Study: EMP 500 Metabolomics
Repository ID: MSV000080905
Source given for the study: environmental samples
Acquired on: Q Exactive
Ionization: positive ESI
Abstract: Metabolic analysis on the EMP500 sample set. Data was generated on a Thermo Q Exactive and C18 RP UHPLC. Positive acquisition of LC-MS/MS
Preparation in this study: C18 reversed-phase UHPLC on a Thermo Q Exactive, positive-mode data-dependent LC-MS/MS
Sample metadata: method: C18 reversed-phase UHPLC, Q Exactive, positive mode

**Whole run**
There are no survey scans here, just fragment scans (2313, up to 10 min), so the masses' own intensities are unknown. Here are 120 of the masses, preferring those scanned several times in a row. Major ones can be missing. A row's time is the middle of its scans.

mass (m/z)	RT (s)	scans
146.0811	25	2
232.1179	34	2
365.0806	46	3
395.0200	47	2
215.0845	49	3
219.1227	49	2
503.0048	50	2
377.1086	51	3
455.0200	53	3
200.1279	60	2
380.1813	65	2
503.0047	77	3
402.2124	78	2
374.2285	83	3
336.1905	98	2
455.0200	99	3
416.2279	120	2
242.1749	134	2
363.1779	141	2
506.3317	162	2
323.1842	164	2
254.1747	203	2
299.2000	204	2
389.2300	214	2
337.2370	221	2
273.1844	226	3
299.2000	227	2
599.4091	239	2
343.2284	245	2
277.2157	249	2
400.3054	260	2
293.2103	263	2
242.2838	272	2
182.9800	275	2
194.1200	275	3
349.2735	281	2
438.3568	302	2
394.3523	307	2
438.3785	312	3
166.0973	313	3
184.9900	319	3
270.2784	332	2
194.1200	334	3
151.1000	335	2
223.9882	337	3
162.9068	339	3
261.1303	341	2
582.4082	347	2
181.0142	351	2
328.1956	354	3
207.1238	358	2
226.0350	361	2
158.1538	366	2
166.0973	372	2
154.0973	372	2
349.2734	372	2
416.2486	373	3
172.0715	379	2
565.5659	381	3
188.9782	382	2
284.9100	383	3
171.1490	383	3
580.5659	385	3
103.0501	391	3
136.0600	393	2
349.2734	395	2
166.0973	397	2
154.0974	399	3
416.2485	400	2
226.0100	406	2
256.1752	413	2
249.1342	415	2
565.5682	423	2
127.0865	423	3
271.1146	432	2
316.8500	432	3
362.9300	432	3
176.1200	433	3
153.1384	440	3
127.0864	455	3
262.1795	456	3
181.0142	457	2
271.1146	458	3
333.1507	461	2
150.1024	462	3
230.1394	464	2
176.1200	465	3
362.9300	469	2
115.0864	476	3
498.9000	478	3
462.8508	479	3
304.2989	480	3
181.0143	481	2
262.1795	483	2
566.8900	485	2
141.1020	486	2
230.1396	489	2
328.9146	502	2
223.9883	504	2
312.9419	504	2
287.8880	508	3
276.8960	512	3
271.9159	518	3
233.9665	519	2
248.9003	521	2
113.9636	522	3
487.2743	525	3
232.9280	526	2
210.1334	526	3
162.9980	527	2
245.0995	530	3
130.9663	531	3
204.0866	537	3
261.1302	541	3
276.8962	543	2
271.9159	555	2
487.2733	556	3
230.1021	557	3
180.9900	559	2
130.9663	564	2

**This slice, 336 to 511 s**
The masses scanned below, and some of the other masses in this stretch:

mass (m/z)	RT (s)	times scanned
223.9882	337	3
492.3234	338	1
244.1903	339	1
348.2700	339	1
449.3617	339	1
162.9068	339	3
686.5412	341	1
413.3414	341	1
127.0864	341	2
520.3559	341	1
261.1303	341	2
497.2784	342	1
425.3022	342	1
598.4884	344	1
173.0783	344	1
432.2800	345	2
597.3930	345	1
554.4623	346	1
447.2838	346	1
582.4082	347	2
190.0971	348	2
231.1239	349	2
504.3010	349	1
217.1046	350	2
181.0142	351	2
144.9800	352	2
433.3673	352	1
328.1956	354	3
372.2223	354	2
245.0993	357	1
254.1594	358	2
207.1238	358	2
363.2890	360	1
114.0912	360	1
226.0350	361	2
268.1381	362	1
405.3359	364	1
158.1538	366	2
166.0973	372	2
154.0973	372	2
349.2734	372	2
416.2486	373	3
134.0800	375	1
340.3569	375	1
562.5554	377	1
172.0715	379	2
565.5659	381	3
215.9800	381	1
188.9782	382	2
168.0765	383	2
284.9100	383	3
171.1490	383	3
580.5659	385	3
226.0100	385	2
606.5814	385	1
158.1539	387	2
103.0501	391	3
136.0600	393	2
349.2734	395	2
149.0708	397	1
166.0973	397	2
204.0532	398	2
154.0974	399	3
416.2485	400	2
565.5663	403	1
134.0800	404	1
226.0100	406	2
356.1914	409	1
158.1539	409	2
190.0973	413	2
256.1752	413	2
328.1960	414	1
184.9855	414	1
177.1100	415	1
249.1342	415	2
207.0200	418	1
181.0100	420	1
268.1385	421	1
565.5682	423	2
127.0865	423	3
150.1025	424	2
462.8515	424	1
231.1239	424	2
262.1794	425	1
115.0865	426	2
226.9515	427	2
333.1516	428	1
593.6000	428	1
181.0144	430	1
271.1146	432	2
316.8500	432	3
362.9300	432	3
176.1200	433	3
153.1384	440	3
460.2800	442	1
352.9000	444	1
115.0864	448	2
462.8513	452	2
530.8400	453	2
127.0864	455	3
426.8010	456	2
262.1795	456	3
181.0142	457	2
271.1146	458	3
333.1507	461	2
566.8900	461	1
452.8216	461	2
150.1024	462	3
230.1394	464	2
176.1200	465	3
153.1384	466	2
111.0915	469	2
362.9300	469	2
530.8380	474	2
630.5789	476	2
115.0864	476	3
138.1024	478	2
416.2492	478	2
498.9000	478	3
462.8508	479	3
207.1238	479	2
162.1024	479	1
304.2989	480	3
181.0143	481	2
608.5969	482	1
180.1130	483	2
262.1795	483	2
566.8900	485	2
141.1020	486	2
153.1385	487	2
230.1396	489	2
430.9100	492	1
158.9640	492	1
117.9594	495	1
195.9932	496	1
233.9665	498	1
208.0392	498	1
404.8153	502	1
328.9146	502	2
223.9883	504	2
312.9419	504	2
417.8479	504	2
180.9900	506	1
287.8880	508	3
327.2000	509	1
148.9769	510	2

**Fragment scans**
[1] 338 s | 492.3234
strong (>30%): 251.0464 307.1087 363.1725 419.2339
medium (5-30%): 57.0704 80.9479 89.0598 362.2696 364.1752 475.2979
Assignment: [M+NH4]+ of C28H43O4P; best candidate, uncertain: bis(2,4-ditert-butylphenyl) hydrogen phosphate, CC(C)(C)c1ccc(OP(=O)(O)Oc2ccc(C(C)(C)C)cc2C(C)(C)C)c(C(C)(C)C)c1. Likely class: Organic phosphoric acids and derivatives.
Candidates for C28H43O4P [M+NH4]+, with the chance of each:
- bis(2,4-ditert-butylphenyl) hydrogen phosphate, CC(C)(C)c1ccc(OP(=O)(O)Oc2ccc(C(C)(C)C)cc2C(C)(C)C)c(C(C)(C)C)c1: 63%
- bis(2,6-ditert-butylphenyl) hydrogen phosphate, CC(C)(C)c1cccc(C(C)(C)C)c1OP(=O)(O)Oc1c(C(C)(C)C)cccc1C(C)(C)C: 4%
- bis(3,5-ditert-butylphenyl) hydrogen phosphate, CC(C)(C)c1cc(OP(=O)(O)Oc2cc(C(C)(C)C)cc(C(C)(C)C)c2)cc(C(C)(C)C)c1: 3%
- none of these: 30%
Annotated peaks:
- 57.0704: C4H9+
- 251.0464: C12H12O4P+
- 307.1087: C16H20O4P+
- 363.1725: C20H28O4P+
- 419.2339: C24H36O4P+ (loss of C4H11N)
- 475.2979: C28H44O4P+ (loss of NH3)

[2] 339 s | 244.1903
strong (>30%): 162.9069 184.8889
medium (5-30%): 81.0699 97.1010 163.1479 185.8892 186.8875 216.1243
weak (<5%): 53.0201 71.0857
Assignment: The ion is C13H26NO3+. A better scan would help confirm this. Some main peaks are unassigned, so the spectrum may be mixed.

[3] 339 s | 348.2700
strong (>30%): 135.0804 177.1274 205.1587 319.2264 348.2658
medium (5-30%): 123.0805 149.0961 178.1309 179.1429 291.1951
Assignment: Low-mass fragments fit 135.0804 C9H11O+, 123.0805 C8H11O+.

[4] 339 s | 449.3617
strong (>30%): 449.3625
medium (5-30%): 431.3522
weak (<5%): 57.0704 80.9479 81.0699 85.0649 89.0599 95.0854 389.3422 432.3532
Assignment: The ion is C28H49O4+.
Candidates for C28H48O4 [M+H]+, with the chance of each:
- Typhasterol, CC(C)C(C)C(O)C(O)C(C)C1CCC2C3CC(=O)C4CC(O)CCC4(C)C3CCC12C: 17%
- 2,5-dihydroxy-3,6-di(undecyl)cyclohexa-2,5-diene-1,4-dione, CCCCCCCCCCCC1=C(O)C(=O)C(CCCCCCCCCCC)=C(O)C1=O: 4%
- CCCCCCCCCCC(C)C(O)C(C)C=C(C)C=C(C)C(=O)C(C)C=C(C)C(=O)O: 4%
- none of these: 75%
Annotated peaks:
- 57.0704: C4H9+
- 81.0699: C6H9+
- 85.0649: C5H9O+
- 95.0854: C7H11+
- 389.3422: C26H45O2+ (loss of C2H4O2)
- 431.3522: C28H47O3+ (loss of H2O)
- 449.3625: C28H49O4+ precursor

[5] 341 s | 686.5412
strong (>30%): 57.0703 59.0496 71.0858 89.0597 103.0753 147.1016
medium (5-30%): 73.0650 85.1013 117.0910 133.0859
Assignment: Likely formula C35H72O11 ([M+NH4]+, ion C35H76NO11+). Likely class: Organooxygen compounds.
Candidates for C35H72O11 [M+NH4]+, with the chance of each:
- CCCCCCCCCCCCCCOCCOCCOCCOCCOCCOCCOCCOCCOCCOCCOC (in silico): 19%
- CCCCCCCCCCCCCCCOCCOCCOCCOCCOCCOCCOCCOCCOCCOCCO: 5%
- none of these: 76%
Annotated peaks:
- 57.0703: C4H9+
- 59.0496: C3H7O+
- 71.0858: C5H11+
- 73.0650: C4H9O+
- 85.1013: C6H13+
- 89.0597: C4H9O2+
- 103.0753: C5H11O2+
- 117.0910: C6H13O2+
- 133.0859: C6H13O3+
- 147.1016: C7H15O3+

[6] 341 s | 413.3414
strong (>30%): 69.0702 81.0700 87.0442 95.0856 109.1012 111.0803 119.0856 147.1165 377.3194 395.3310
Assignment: Likely formula C28H44O2 ([M+H]+, ion C28H45O2+).
Annotated peaks:
- 69.0702: C5H9+
- 81.0700: C6H9+
- 87.0442: C4H7O2+
- 95.0856: C7H11+
- 109.1012: C8H13+
- 111.0803: C7H11O+
- 119.0856: C9H11+
- 147.1165: C11H15+
- 377.3194: C28H41+ (loss of 2 H2O)
- 395.3310: C28H43O+ (loss of H2O)

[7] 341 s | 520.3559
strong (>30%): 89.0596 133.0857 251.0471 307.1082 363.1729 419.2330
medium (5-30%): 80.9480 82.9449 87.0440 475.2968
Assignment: [M+NH4]+ of C30H47O4P; best candidate, uncertain: bis(2,4-ditert-butylphenyl) ethyl phosphate, CCOP(=O)(Oc1ccc(C(C)(C)C)cc1C(C)(C)C)Oc1ccc(C(C)(C)C)cc1C(C)(C)C.
Candidates for C30H47O4P [M+NH4]+, with the chance of each:
- bis(2,4-ditert-butylphenyl) ethyl phosphate, CCOP(=O)(Oc1ccc(C(C)(C)C)cc1C(C)(C)C)Oc1ccc(C(C)(C)C)cc1C(C)(C)C: 66%
- none of these: 34%
Annotated peaks:
- 251.0471: C12H12O4P+
- 307.1082: C16H20O4P+
- 363.1729: C20H28O4P+
- 419.2330: C24H36O4P+
- 475.2968: C28H44O4P+ (loss of C2H7N)

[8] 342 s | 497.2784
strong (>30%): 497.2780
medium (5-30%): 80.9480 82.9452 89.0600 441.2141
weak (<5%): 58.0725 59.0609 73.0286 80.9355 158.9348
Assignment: Elutes with scan 1, and the two masses fit one molecule, C28H43O4P, as [M+NH4]+ there and [M+Na]+ here. Without that clue: Ion formula probably C24H41N4O5S+. A better scan would help confirm this.

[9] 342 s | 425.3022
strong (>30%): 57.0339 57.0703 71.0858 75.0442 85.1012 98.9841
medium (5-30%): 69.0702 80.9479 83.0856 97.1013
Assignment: A weak lead: LPA O-18:0, C21H45O6P, [M+H]+.
Annotated peaks:
- 57.0339: C3H5O+
- 57.0703: C4H9+
- 69.0702: C5H9+
- 71.0858: C5H11+
- 75.0442: C3H7O2+
- 83.0856: C6H11+
- 85.1012: C6H13+
- 97.1013: C7H13+
- 98.9841: H4O4P+

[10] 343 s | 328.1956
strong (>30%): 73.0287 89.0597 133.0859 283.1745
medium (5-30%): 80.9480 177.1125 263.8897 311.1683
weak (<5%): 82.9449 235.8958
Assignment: [M+NH4]+ of C13H26O8, probably O=COCCOCCOCCOCCOCCOCCO. Likely class: Carboxylic acids and derivatives.
Candidates for C13H26O8 [M+NH4]+, with the chance of each:
- O=COCCOCCOCCOCCOCCOCCO: 75%
- none of these: 25%
Annotated peaks:
- 73.0287: C3H5O2+
- 89.0597: C4H9O2+ (piece *CCOCCO)
- 133.0859: C6H13O3+ (piece *CCOCCOCCO)
- 177.1125: C8H17O4+ (piece *CCOCCOCCOCCO)
- 283.1745: C12H27O7+ (loss of CH3NO)

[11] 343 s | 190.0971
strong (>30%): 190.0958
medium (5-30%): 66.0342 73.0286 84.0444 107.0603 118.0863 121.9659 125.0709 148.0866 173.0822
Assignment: Losses from the precursor: C2H2O to 148.0866. Low-mass fragments fit 148.0866 C8H10N3+, 107.0603 C6H7N2+, 84.0444 C4H6NO+, 66.0342 C4H4N+. Often a marker: 84.0444 (glutamate or glutamine fragment); isomers are possible.

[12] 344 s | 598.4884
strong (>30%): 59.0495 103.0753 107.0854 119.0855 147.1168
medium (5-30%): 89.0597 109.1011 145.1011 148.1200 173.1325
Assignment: [M+NH4]+ of C31H64O9; a weak lead is CCCCCCCCCCCCCCCOCCOCCOCCOCCOCCOCCOCCOCCO or something close to it. Likely class: Organooxygen compounds. A better scan would help confirm this.
Annotated peaks:
- 59.0495: C3H7O+
- 103.0753: C5H11O2+
- 107.0854: C8H11+
- 109.1011: C8H13+
- 119.0855: C9H11+
- 145.1011: C11H13+
- 147.1168: C11H15+
- 173.1325: C13H17+

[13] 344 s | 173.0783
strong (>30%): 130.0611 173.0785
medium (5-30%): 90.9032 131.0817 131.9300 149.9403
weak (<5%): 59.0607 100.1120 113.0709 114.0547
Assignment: Ion formula probably C6H14NaO4+. Another ion of the same compound would help confirm this.

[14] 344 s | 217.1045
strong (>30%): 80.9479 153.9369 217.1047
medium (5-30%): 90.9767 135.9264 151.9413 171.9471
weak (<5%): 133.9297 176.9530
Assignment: Likely inorganic or metal-containing ion.

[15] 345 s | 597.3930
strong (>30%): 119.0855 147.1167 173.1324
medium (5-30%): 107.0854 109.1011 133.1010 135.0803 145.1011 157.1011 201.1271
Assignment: The ion is C40H53O4+. Likely class: Prenol lipids.
Annotated peaks:
- 107.0854: C8H11+
- 109.1011: C8H13+
- 119.0855: C9H11+
- 133.1010: C10H13+
- 135.0803: C9H11O+
- 145.1011: C11H13+
- 147.1167: C11H15+
- 157.1011: C12H13+
- 173.1324: C13H17+
- 201.1271: C14H17O+

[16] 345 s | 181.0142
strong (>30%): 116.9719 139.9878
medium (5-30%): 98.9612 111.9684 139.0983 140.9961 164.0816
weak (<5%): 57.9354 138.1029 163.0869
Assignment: Likely nickel adduct ion: NiC6H9N3+.

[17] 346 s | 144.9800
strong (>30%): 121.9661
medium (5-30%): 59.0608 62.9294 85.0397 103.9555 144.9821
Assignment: Likely inorganic or metal-containing ion. A better scan would help confirm this.

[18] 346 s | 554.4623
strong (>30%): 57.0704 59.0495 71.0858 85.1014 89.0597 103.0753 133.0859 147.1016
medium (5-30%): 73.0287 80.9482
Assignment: Likely formula C29H60O8 ([M+NH4]+, ion C29H64NO8+). Likely class: Organooxygen compounds.
Candidates for C29H60O8 [M+NH4]+, with the chance of each:
- CCCCCCCCCCCCCCOCCOCCOCCOCCOCCOCCOCCOC (in silico): 19%
- CCCCCCCCCCCCCCOCC(C)OCCOCCOCCOCCOCCOCCO: 4%
- none of these: 77%
Annotated peaks:
- 57.0704: C4H9+
- 59.0495: C3H7O+
- 71.0858: C5H11+
- 73.0287: C3H5O2+
- 85.1014: C6H13+
- 103.0753: C5H11O2+
- 147.1016: C7H15O3+

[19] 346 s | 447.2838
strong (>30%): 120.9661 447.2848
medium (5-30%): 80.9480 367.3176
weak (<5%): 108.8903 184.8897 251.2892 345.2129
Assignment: Comes out with scan 9, and the two masses fit one molecule, C21H45O6P, as [M+H]+ there and [M+Na]+ here. That would make the ion C21H45NaO6P+.

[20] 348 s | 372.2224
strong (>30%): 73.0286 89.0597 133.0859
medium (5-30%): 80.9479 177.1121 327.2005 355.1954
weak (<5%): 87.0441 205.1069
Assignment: Likely formula C15H30O9 ([M+NH4]+, ion C15H34NO9+). Likely class: Carboxylic acids and derivatives.
Candidates for C15H30O9 [M+NH4]+, with the chance of each:
- O=COCCOCCOCCOCCOCCOCCOCCO (in silico): 22%
- O=C(O)CCOCCOCCOCCOCCOCCOCCO: 5%
- none of these: 73%
Annotated peaks:
- 73.0286: C3H5O2+
- 87.0441: C4H7O2+
- 89.0597: C4H9O2+
- 133.0859: C6H13O3+
- 177.1121: C8H17O4+
- 327.2005: C14H31O8+ (loss of CH3NO)
- 355.1954: C15H31O9+ (loss of NH3)

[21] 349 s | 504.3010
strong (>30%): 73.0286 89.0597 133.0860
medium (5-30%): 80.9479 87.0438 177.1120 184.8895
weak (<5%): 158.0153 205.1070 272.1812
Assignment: Likely formula C21H42O12 ([M+NH4]+, ion C21H46NO12+). Likely class: Carboxylic acids and derivatives.
Annotated peaks:
- 73.0286: C3H5O2+
- 87.0438: C4H7O2+
- 89.0597: C4H9O2+
- 133.0860: C6H13O3+
- 177.1120: C8H17O4+
- 205.1070: C9H17O5+

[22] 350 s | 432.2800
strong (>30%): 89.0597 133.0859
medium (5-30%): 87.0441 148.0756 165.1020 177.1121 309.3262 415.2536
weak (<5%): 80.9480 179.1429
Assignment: The ion is C18H42NO10+. Likely class: Organooxygen compounds.
Annotated peaks:
- 87.0441: C4H7O2+
- 89.0597: C4H9O2+
- 133.0859: C6H13O3+
- 177.1121: C8H17O4+
- 179.1429: C12H19O+
- 415.2536: C18H39O10+ (loss of NH3)

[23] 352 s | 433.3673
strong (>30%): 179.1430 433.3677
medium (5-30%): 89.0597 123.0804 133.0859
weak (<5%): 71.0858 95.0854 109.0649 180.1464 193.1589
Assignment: Ion formula probably C28H49O3+.
Annotated peaks:
- 123.0804: C8H11O+
- 179.1430: C12H19O+
- 433.3677: C28H49O3+ precursor

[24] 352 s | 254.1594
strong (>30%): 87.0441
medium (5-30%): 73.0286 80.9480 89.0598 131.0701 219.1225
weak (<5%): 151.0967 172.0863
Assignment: The ion is C10H24NO6+.
Annotated peaks:
- 73.0286: C3H5O2+
- 87.0441: C4H7O2+
- 89.0598: C4H9O2+
- 131.0701: C6H11O3+
- 151.0967: C6H15O4+
- 219.1225: C10H19O5+ (loss of H2O + NH3)

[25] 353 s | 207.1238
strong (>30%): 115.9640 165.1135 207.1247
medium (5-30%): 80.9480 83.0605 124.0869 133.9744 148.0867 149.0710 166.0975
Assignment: The ion is C10H15N4O+.
Annotated peaks:
- 83.0605: C4H7N2+
- 124.0869: C6H10N3+ (loss of C4H5NO)
- 148.0867: C8H10N3+ (loss of C2H5NO)
- 149.0710: C8H9N2O+ (loss of C2H6N2)
- 165.1135: C8H13N4+ (loss of C2H2O)
- 166.0975: C8H12N3O+ (loss of C2H3N)
- 207.1247: C10H15N4O+ precursor

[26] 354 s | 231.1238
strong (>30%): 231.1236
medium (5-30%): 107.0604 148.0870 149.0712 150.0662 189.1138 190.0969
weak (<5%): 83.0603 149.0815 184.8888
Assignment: The ion is C12H15N4O+.
Annotated peaks:
- 83.0603: C4H7N2+
- 107.0604: C6H7N2+
- 148.0870: C8H10N3+ (loss of C4H5NO)
- 149.0712: C8H9N2O+ (loss of C4H6N2)
- 149.0815: C7H9N4+ (loss of C5H6O)
- 150.0662: C7H8N3O+ (loss of C5H7N)
- 189.1138: C10H13N4+ (loss of C2H2O)
- 190.0969: C10H12N3O+ (loss of C2H3N)
- 231.1236: C12H15N4O+ precursor

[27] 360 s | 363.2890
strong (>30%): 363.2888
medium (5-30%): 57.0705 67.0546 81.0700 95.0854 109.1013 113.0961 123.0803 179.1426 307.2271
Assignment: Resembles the [M+H-H2O]+ spectrum of FA 20:2;O (m/z 307.2632); the precursor differs by +C3H4O. That gives C23H39O3+. The link is tentative.
Annotated peaks:
- 57.0705: C4H9+
- 67.0546: C5H7+
- 81.0700: C6H9+
- 95.0854: C7H11+
- 109.1013: C8H13+
- 113.0961: C7H13O+
- 123.0803: C8H11O+
- 179.1426: C12H19O+
- 363.2888: C23H39O3+ precursor

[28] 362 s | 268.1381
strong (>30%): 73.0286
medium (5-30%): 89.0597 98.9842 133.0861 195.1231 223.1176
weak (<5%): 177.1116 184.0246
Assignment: Likely formula C10H18O7 ([M+NH4]+, ion C10H22NO7+). Likely class: Carboxylic acids and derivatives.
Candidates for C10H18O7 [M+NH4]+, with the chance of each:
- 2-[2-[2-(2-formyloxyethoxy)ethoxy]ethoxy]ethyl formate, O=COCCOCCOCCOCCOC=O: 44%
- O=CC(=O)OCCOCCOCCOCCO (in silico): 6%
- none of these: 50%
Annotated peaks:
- 73.0286: C3H5O2+
- 89.0597: C4H9O2+
- 133.0861: C6H13O3+
- 195.1231: C8H19O5+ (loss of C2H3NO2)
- 223.1176: C9H19O6+ (loss of CH3NO)

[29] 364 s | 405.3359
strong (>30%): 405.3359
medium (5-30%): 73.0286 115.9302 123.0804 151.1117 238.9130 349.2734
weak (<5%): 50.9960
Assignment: Likely formula C26H44O3 ([M+H]+, ion C26H45O3+). A better scan would help confirm this.
Candidates for C26H44O3 [M+H]+, with the chance of each:
- CCCCCc1oc(C=CCCCCCCCCCCCCC(=O)O)c(C)c1C (in silico): 16%
- none of these: 84%
Annotated peaks:
- 73.0286: C3H5O2+
- 123.0804: C8H11O+
- 151.1117: C10H15O+
- 349.2734: C22H37O3+ (loss of C4H8)
- 405.3359: C26H45O3+ precursor

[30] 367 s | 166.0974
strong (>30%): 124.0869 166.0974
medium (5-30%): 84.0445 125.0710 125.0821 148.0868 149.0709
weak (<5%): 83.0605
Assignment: The ion is C8H12N3O+.
Annotated peaks:
- 83.0605: C4H7N2+ (loss of C4H5NO)
- 84.0445: C4H6NO+ (loss of C4H6N2)
- 124.0869: C6H10N3+ (loss of C2H2O)
- 125.0710: C6H9N2O+ (loss of C2H3N)
- 148.0868: C8H10N3+ (loss of H2O)
- 149.0709: C8H9N2O+ (loss of NH3)
- 166.0974: C8H12N3O+ precursor

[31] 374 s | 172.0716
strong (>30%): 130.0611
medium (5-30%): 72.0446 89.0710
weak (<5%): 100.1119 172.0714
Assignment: Likely formula C6H9N3O3 ([M+H]+, ion C6H10N3O3+).
Candidates for C6H9N3O3 [M+H]+, with the chance of each:
- 1-[2-(nitromethylidene)imidazolidin-1-yl]ethanone, CC(=O)N1CCNC1=C[N+](=O)[O-]: 11%
- none of these: 89%
Annotated peaks:
- 72.0446: C3H6NO+
- 89.0710: C3H9N2O+ (loss of C3HNO2)
- 130.0611: C4H8N3O2+ (loss of C2H2O)
- 172.0714: C6H10N3O3+ precursor

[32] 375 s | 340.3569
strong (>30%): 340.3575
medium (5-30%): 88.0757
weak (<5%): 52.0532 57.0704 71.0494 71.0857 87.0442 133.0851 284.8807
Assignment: Likely formula C22H45NO ([M+H]+, ion C22H46NO+).
Candidates for C22H45NO [M+H]+, with the chance of each:
- N-octadecylbutanamide, CCCCCCCCCCCCCCCCCCNC(=O)CCC: 47%
- 2-methyl-N-octadecylpropanamide, CCCCCCCCCCCCCCCCCCNC(=O)C(C)C: 4%
- none of these: 49%
Annotated peaks:
- 57.0704: C4H9+
- 71.0494: C4H7O+
- 71.0857: C5H11+
- 88.0757: C4H10NO+
- 340.3575: C22H46NO+ precursor

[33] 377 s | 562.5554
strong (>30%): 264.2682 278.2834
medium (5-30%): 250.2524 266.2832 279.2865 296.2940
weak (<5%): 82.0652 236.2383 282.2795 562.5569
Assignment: [M+H-H2O]+ of Cer 37:1;O2, C37H73NO3 (rule-based lipid annotation). Sum composition; the individual chains are not resolved.
Annotated peaks:
- 82.0652: C5H8N+
- 250.2524: C17H32N+
- 264.2682: C18H34N+
- 266.2832: C18H36N+
- 278.2834: C19H36N+
- 282.2795: C18H36NO+
- 296.2940: C19H38NO+
- 562.5569: C37H72NO2+ precursor

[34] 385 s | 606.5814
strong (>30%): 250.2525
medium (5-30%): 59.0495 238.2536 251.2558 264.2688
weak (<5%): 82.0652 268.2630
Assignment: Lipid Cer 39:2;O2 (C39H75NO3, [M+H]+); chains and positions are not fixed.
Annotated peaks:
- 59.0495: C3H7O+
- 82.0652: C5H8N+
- 238.2536: C16H32N+
- 250.2525: C17H32N+
- 264.2688: C18H34N+
- 268.2630: C17H34NO+

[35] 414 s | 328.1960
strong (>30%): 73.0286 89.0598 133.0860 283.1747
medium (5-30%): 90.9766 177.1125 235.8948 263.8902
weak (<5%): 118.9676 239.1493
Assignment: [M+NH4]+ of C13H26O8, probably O=COCCOCCOCCOCCOCCOCCO. Likely class: Carboxylic acids and derivatives.
Candidates for C13H26O8 [M+NH4]+, with the chance of each:
- O=COCCOCCOCCOCCOCCOCCO: 74%
- none of these: 26%
Annotated peaks:
- 73.0286: C3H5O2+
- 89.0598: C4H9O2+ (piece *CCOCCO)
- 133.0860: C6H13O3+ (piece *CCOCCOCCO)
- 177.1125: C8H17O4+ (piece *CCOCCOCCOCCO)
- 283.1747: C12H27O7+ (loss of CH3NO)

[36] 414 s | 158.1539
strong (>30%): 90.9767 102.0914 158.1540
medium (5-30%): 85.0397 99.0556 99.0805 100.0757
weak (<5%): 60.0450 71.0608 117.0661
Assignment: Likely formula C9H19NO ([M+H]+, ion C9H20NO+).

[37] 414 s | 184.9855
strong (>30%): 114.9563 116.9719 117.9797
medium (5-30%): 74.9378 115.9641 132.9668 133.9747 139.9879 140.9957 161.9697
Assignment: Likely inorganic or metal-containing ion.

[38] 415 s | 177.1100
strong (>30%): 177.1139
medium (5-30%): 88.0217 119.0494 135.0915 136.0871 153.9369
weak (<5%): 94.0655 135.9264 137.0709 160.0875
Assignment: Low-mass fragments fit 94.0655 C6H8N+.

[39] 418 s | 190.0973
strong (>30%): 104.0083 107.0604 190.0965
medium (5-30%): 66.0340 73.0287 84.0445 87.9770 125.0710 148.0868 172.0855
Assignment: Ion formula probably C10H12N3O+.

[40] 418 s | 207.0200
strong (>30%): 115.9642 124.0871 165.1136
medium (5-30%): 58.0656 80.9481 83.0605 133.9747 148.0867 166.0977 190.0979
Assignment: No annotation.

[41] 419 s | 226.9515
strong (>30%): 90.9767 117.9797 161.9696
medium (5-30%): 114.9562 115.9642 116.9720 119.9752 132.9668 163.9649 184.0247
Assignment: Likely salt cluster ion.

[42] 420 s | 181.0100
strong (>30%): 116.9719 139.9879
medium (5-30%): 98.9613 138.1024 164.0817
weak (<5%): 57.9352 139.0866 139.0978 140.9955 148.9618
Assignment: Likely inorganic or metal-containing ion. A better scan would help confirm this.

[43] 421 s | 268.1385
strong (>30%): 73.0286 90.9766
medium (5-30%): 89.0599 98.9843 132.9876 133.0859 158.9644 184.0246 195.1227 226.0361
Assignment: Likely formula C10H18O7 ([M+NH4]+, ion C10H22NO7+). Likely class: Carboxylic acids and derivatives. A better scan would help confirm this.
Candidates for C10H18O7 [M+NH4]+, with the chance of each:
- 2-[2-[2-(2-formyloxyethoxy)ethoxy]ethoxy]ethyl formate, O=COCCOCCOCCOCCOC=O: 40%
- O=CC(=O)OCCOCCOCCOCCO (in silico): 5%
- none of these: 55%
Annotated peaks:
- 73.0286: C3H5O2+
- 89.0599: C4H9O2+
- 133.0859: C6H13O3+
- 195.1227: C8H19O5+ (loss of C2H3NO2)

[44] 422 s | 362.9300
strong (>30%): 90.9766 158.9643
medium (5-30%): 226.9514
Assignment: Likely salt cluster ion.

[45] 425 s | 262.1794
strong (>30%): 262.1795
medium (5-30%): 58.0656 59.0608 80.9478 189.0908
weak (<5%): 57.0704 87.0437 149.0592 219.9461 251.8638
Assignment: Ion formula probably C16H24NO2+. A better scan would help confirm this.
Annotated peaks:
- 57.0704: C4H9+
- 58.0656: C3H8N+
- 87.0437: C4H7O2+
- 149.0592: C9H9O2+
- 189.0908: C12H13O2+ (loss of C4H11N)
- 262.1795: C16H24NO2+ precursor

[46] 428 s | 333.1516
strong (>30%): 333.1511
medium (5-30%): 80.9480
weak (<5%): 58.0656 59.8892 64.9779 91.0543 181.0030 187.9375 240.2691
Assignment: The ion is C13H26NaO8+. Another ion of the same compound would help confirm this.

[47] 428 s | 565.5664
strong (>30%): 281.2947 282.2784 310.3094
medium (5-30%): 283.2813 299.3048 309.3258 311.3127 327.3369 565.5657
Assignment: [M+H]+ of C36H72N2O2; probably N-[2-(hexadecanoylamino)ethyl]octadecanamide, CCCCCCCCCCCCCCCCCC(=O)NCCNC(=O)CCCCCCCCCCCCCCC or a near isomer. Likely class: Fatty Acyls.
Annotated peaks:
- 281.2947: C18H37N2+
- 282.2784: C18H36NO+
- 299.3048: C18H39N2O+
- 309.3258: C20H41N2+
- 310.3094: C20H40NO+
- 327.3369: C20H43N2O+
- 565.5657: C36H73N2O2+ precursor

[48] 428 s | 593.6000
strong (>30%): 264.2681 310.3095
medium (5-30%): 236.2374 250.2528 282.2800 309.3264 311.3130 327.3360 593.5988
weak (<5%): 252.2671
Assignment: Likely formula C38H76N2O2 ([M+H]+, ion C38H77N2O2+).
Candidates for C38H76N2O2 [M+H]+, with the chance of each:
- CCCCCCCCCCCCCCCCCC(=O)NCCNC(=O)CCCCCCCCCCCCCCCCC: 43%
- N-(2-aminoethyl)-N-octadecanoyloctadecanamide, CCCCCCCCCCCCCCCCCC(=O)N(CCN)C(=O)CCCCCCCCCCCCCCCCC: 12%
- none of these: 45%
Annotated peaks:
- 236.2374: C16H30N+
- 250.2528: C17H32N+
- 264.2681: C18H34N+
- 282.2800: C18H36NO+
- 309.3264: C20H41N2+
- 310.3095: C20H40NO+
- 327.3360: C20H43N2O+
- 593.5988: C38H77N2O2+ precursor

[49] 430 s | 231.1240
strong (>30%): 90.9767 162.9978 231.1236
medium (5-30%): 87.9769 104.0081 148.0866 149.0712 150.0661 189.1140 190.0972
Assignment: The ion is C12H15N4O+. A better scan would help confirm this.

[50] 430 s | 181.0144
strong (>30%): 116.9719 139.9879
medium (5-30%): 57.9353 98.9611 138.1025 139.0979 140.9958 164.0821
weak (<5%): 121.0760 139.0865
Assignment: Likely nickel adduct ion: NiC6H9N3+.

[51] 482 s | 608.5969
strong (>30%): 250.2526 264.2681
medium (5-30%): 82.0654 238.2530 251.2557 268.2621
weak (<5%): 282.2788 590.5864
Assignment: Fragments are those of a ceramide. Mass fits Cer 39:1;O2, C39H77NO3, as [M+H]+. Sum composition; the individual chains are not resolved.
Annotated peaks:
- 82.0654: C5H8N+
- 238.2530: C16H32N+
- 250.2526: C17H32N+
- 264.2681: C18H34N+
- 282.2788: C18H36NO+
- 590.5864: C39H76NO2+ (loss of H2O)

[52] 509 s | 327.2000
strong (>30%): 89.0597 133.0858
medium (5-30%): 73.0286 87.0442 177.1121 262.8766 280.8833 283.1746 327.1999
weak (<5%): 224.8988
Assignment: [M+H]+ of C14H30O8: heptaethylene glycol, OCCOCCOCCOCCOCCOCCOCCO, or an isomer much like it. Likely class: Organooxygen compounds.
Candidates for C14H30O8 [M+H]+, with the chance of each:
- heptaethylene glycol, OCCOCCOCCOCCOCCOCCOCCO: 49%
- none of these: 51%
Annotated peaks:
- 73.0286: C3H5O2+
- 87.0442: C4H7O2+
- 89.0597: C4H9O2+
- 133.0858: C6H13O3+
- 177.1121: C8H17O4+
- 283.1746: C12H27O7+ (loss of C2H4O)
- 327.1999: C14H31O8+ precursor

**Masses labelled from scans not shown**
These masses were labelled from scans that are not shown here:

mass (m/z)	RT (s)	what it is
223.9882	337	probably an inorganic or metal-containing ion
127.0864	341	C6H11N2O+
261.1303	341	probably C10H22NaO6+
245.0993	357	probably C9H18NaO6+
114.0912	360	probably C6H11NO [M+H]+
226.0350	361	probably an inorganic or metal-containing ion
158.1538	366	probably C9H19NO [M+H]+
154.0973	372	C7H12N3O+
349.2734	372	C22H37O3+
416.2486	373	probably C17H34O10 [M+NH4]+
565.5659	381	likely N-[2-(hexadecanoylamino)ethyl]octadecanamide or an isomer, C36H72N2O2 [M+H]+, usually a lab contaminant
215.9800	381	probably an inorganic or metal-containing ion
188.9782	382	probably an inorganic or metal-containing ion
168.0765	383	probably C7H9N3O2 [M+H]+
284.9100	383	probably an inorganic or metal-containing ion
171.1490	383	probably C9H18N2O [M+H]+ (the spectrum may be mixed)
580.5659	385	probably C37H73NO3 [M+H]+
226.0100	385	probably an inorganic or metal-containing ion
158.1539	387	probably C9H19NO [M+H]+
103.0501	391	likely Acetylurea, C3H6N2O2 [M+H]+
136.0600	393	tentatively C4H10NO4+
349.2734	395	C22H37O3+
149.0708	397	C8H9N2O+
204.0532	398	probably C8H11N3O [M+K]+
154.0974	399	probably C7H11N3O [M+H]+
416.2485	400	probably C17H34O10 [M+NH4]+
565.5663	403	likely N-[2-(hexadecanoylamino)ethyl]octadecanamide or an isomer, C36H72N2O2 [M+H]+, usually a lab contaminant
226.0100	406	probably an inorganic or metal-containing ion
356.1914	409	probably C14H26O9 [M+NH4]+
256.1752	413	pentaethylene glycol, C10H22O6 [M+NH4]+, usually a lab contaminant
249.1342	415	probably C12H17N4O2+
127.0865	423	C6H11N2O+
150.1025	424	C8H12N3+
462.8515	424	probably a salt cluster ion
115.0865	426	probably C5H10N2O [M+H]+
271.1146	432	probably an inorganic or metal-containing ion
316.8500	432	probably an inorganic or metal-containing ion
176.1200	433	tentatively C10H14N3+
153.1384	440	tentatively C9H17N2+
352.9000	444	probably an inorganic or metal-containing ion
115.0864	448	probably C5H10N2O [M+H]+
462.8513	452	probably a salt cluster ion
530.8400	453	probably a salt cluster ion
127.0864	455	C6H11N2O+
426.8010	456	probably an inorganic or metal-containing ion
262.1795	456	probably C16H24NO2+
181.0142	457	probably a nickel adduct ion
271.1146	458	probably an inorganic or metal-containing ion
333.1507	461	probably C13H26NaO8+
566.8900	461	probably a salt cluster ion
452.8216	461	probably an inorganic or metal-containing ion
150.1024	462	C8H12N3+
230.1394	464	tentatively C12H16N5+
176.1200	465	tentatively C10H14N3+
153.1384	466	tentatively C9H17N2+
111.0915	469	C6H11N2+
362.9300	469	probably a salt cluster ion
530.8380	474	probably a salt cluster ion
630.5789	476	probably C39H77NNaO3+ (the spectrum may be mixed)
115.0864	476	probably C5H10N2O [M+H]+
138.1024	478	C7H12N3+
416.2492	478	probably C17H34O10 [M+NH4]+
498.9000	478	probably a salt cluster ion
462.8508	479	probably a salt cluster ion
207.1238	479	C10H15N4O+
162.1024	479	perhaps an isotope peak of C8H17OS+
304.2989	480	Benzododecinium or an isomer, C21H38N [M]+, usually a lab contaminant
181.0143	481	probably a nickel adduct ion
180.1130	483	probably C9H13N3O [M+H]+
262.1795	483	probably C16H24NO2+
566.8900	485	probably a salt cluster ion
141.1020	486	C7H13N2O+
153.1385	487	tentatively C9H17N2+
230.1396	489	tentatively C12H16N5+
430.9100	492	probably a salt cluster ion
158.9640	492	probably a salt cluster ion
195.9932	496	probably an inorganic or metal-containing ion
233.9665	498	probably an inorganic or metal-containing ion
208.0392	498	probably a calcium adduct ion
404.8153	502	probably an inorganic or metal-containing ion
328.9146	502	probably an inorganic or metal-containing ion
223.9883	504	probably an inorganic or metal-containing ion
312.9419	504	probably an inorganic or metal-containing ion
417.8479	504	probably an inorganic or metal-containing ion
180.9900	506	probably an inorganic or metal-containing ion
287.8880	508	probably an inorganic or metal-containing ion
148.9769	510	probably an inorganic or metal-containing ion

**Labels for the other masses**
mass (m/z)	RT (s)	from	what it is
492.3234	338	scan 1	tentatively bis(2,4-ditert-butylphenyl) hydrogen phosphate, C28H43O4P [M+NH4]+, usually a lab contaminant
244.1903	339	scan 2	probably C13H26NO3+ (the spectrum may be mixed)
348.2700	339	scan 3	not assigned
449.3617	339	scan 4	C28H49O4+
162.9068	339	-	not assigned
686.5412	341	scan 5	probably C35H72O11 [M+NH4]+
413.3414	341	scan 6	probably C28H44O2 [M+H]+
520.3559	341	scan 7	tentatively bis(2,4-ditert-butylphenyl) ethyl phosphate, C30H47O4P [M+NH4]+, usually a lab contaminant
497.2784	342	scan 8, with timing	tentatively C24H41N4O5S+, though it may just be [M+Na]+ of the molecule that gives 492.3234 (C28H43O4P), usually a lab contaminant
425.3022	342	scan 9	tentatively LPA O-18:0, C21H45O6P [M+H]+
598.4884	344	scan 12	tentatively CCCCCCCCCCCCCCCOCCOCCOCCOCCOCCOCCOCCOCCO or an isomer, C31H64O9 [M+NH4]+, usually a lab contaminant
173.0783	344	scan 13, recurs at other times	tentatively C6H14NaO4+ (perhaps background, or a peak's tail)
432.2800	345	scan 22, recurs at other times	C18H42NO10+ (perhaps background, or a peak's tail)
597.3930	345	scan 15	C40H53O4+
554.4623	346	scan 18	probably C29H60O8 [M+NH4]+
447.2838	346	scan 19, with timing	probably [M+Na]+ of the molecule that gives 425.3022 (tentatively LPA O-18:0)
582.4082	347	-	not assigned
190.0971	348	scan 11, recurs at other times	not assigned (perhaps background, or a peak's tail)
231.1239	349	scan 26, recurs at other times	C12H15N4O+ (perhaps background, or a peak's tail)
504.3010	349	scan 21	probably C21H42O12 [M+NH4]+
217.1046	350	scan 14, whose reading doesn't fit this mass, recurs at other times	not assigned (perhaps background, or a peak's tail)
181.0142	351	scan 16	probably a nickel adduct ion
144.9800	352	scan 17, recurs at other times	probably an inorganic or metal-containing ion (perhaps background, or a peak's tail)
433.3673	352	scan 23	tentatively C28H49O3+
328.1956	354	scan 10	likely O=COCCOCCOCCOCCOCCOCCO, C13H26O8 [M+NH4]+, usually a lab contaminant
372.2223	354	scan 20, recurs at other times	probably C15H30O9 [M+NH4]+ (perhaps background, or a peak's tail)
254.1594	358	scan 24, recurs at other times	C10H24NO6+ (perhaps background, or a peak's tail)
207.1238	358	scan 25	C10H15N4O+
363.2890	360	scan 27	C23H39O3+
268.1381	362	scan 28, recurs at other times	probably C10H18O7 [M+NH4]+ (perhaps background, or a peak's tail)
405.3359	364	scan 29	probably C26H44O3 [M+H]+
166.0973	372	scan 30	C8H12N3O+
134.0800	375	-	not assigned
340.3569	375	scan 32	probably C22H45NO [M+H]+
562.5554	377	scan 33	Cer 37:1;O2, C37H73NO3 [M+H-H2O]+
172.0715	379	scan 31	probably C6H9N3O3 [M+H]+
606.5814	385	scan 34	Cer 39:2;O2, C39H75NO3 [M+H]+
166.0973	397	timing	probably [M+H]+ of the molecule that gives 204.0532 (C8H11N3O)
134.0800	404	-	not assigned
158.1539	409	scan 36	probably C9H19NO [M+H]+
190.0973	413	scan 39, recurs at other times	tentatively C10H12N3O+ (perhaps background, or a peak's tail)
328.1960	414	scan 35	likely O=COCCOCCOCCOCCOCCOCCO, C13H26O8 [M+NH4]+, usually a lab contaminant
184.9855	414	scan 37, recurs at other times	probably an inorganic or metal-containing ion (perhaps background, or a peak's tail)
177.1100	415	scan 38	not assigned
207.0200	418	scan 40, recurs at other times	not assigned (perhaps background, or a peak's tail)
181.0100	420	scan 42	probably an inorganic or metal-containing ion
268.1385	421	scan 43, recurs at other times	probably C10H18O7 [M+NH4]+ (perhaps background, or a peak's tail)
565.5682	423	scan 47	likely N-[2-(hexadecanoylamino)ethyl]octadecanamide or an isomer, C36H72N2O2 [M+H]+, usually a lab contaminant
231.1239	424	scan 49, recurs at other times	probably C12H15N4O+ (perhaps background, or a peak's tail)
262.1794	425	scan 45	tentatively C16H24NO2+
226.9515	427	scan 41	probably a salt cluster ion
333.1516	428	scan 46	probably C13H26NaO8+
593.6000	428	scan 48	probably C38H76N2O2 [M+H]+
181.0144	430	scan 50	probably a nickel adduct ion
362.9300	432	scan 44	probably a salt cluster ion
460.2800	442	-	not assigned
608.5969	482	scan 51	Cer 39:1;O2, C39H77NO3 [M+H]+
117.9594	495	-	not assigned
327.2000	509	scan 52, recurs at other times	heptaethylene glycol or an isomer, C14H30O8 [M+H]+, usually a lab contaminant (perhaps background, or a peak's tail)

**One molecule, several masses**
- At 342 s, 2 masses probably come from one molecule, tentatively LPA O-18:0 (C21H45O6P): 425.3022 [M+H]+ and 447.2838 [M+Na]+.
- At 398 s, 2 masses probably come from one molecule, C8H11N3O: 204.0532 [M+K]+ and 166.0973 [M+H]+.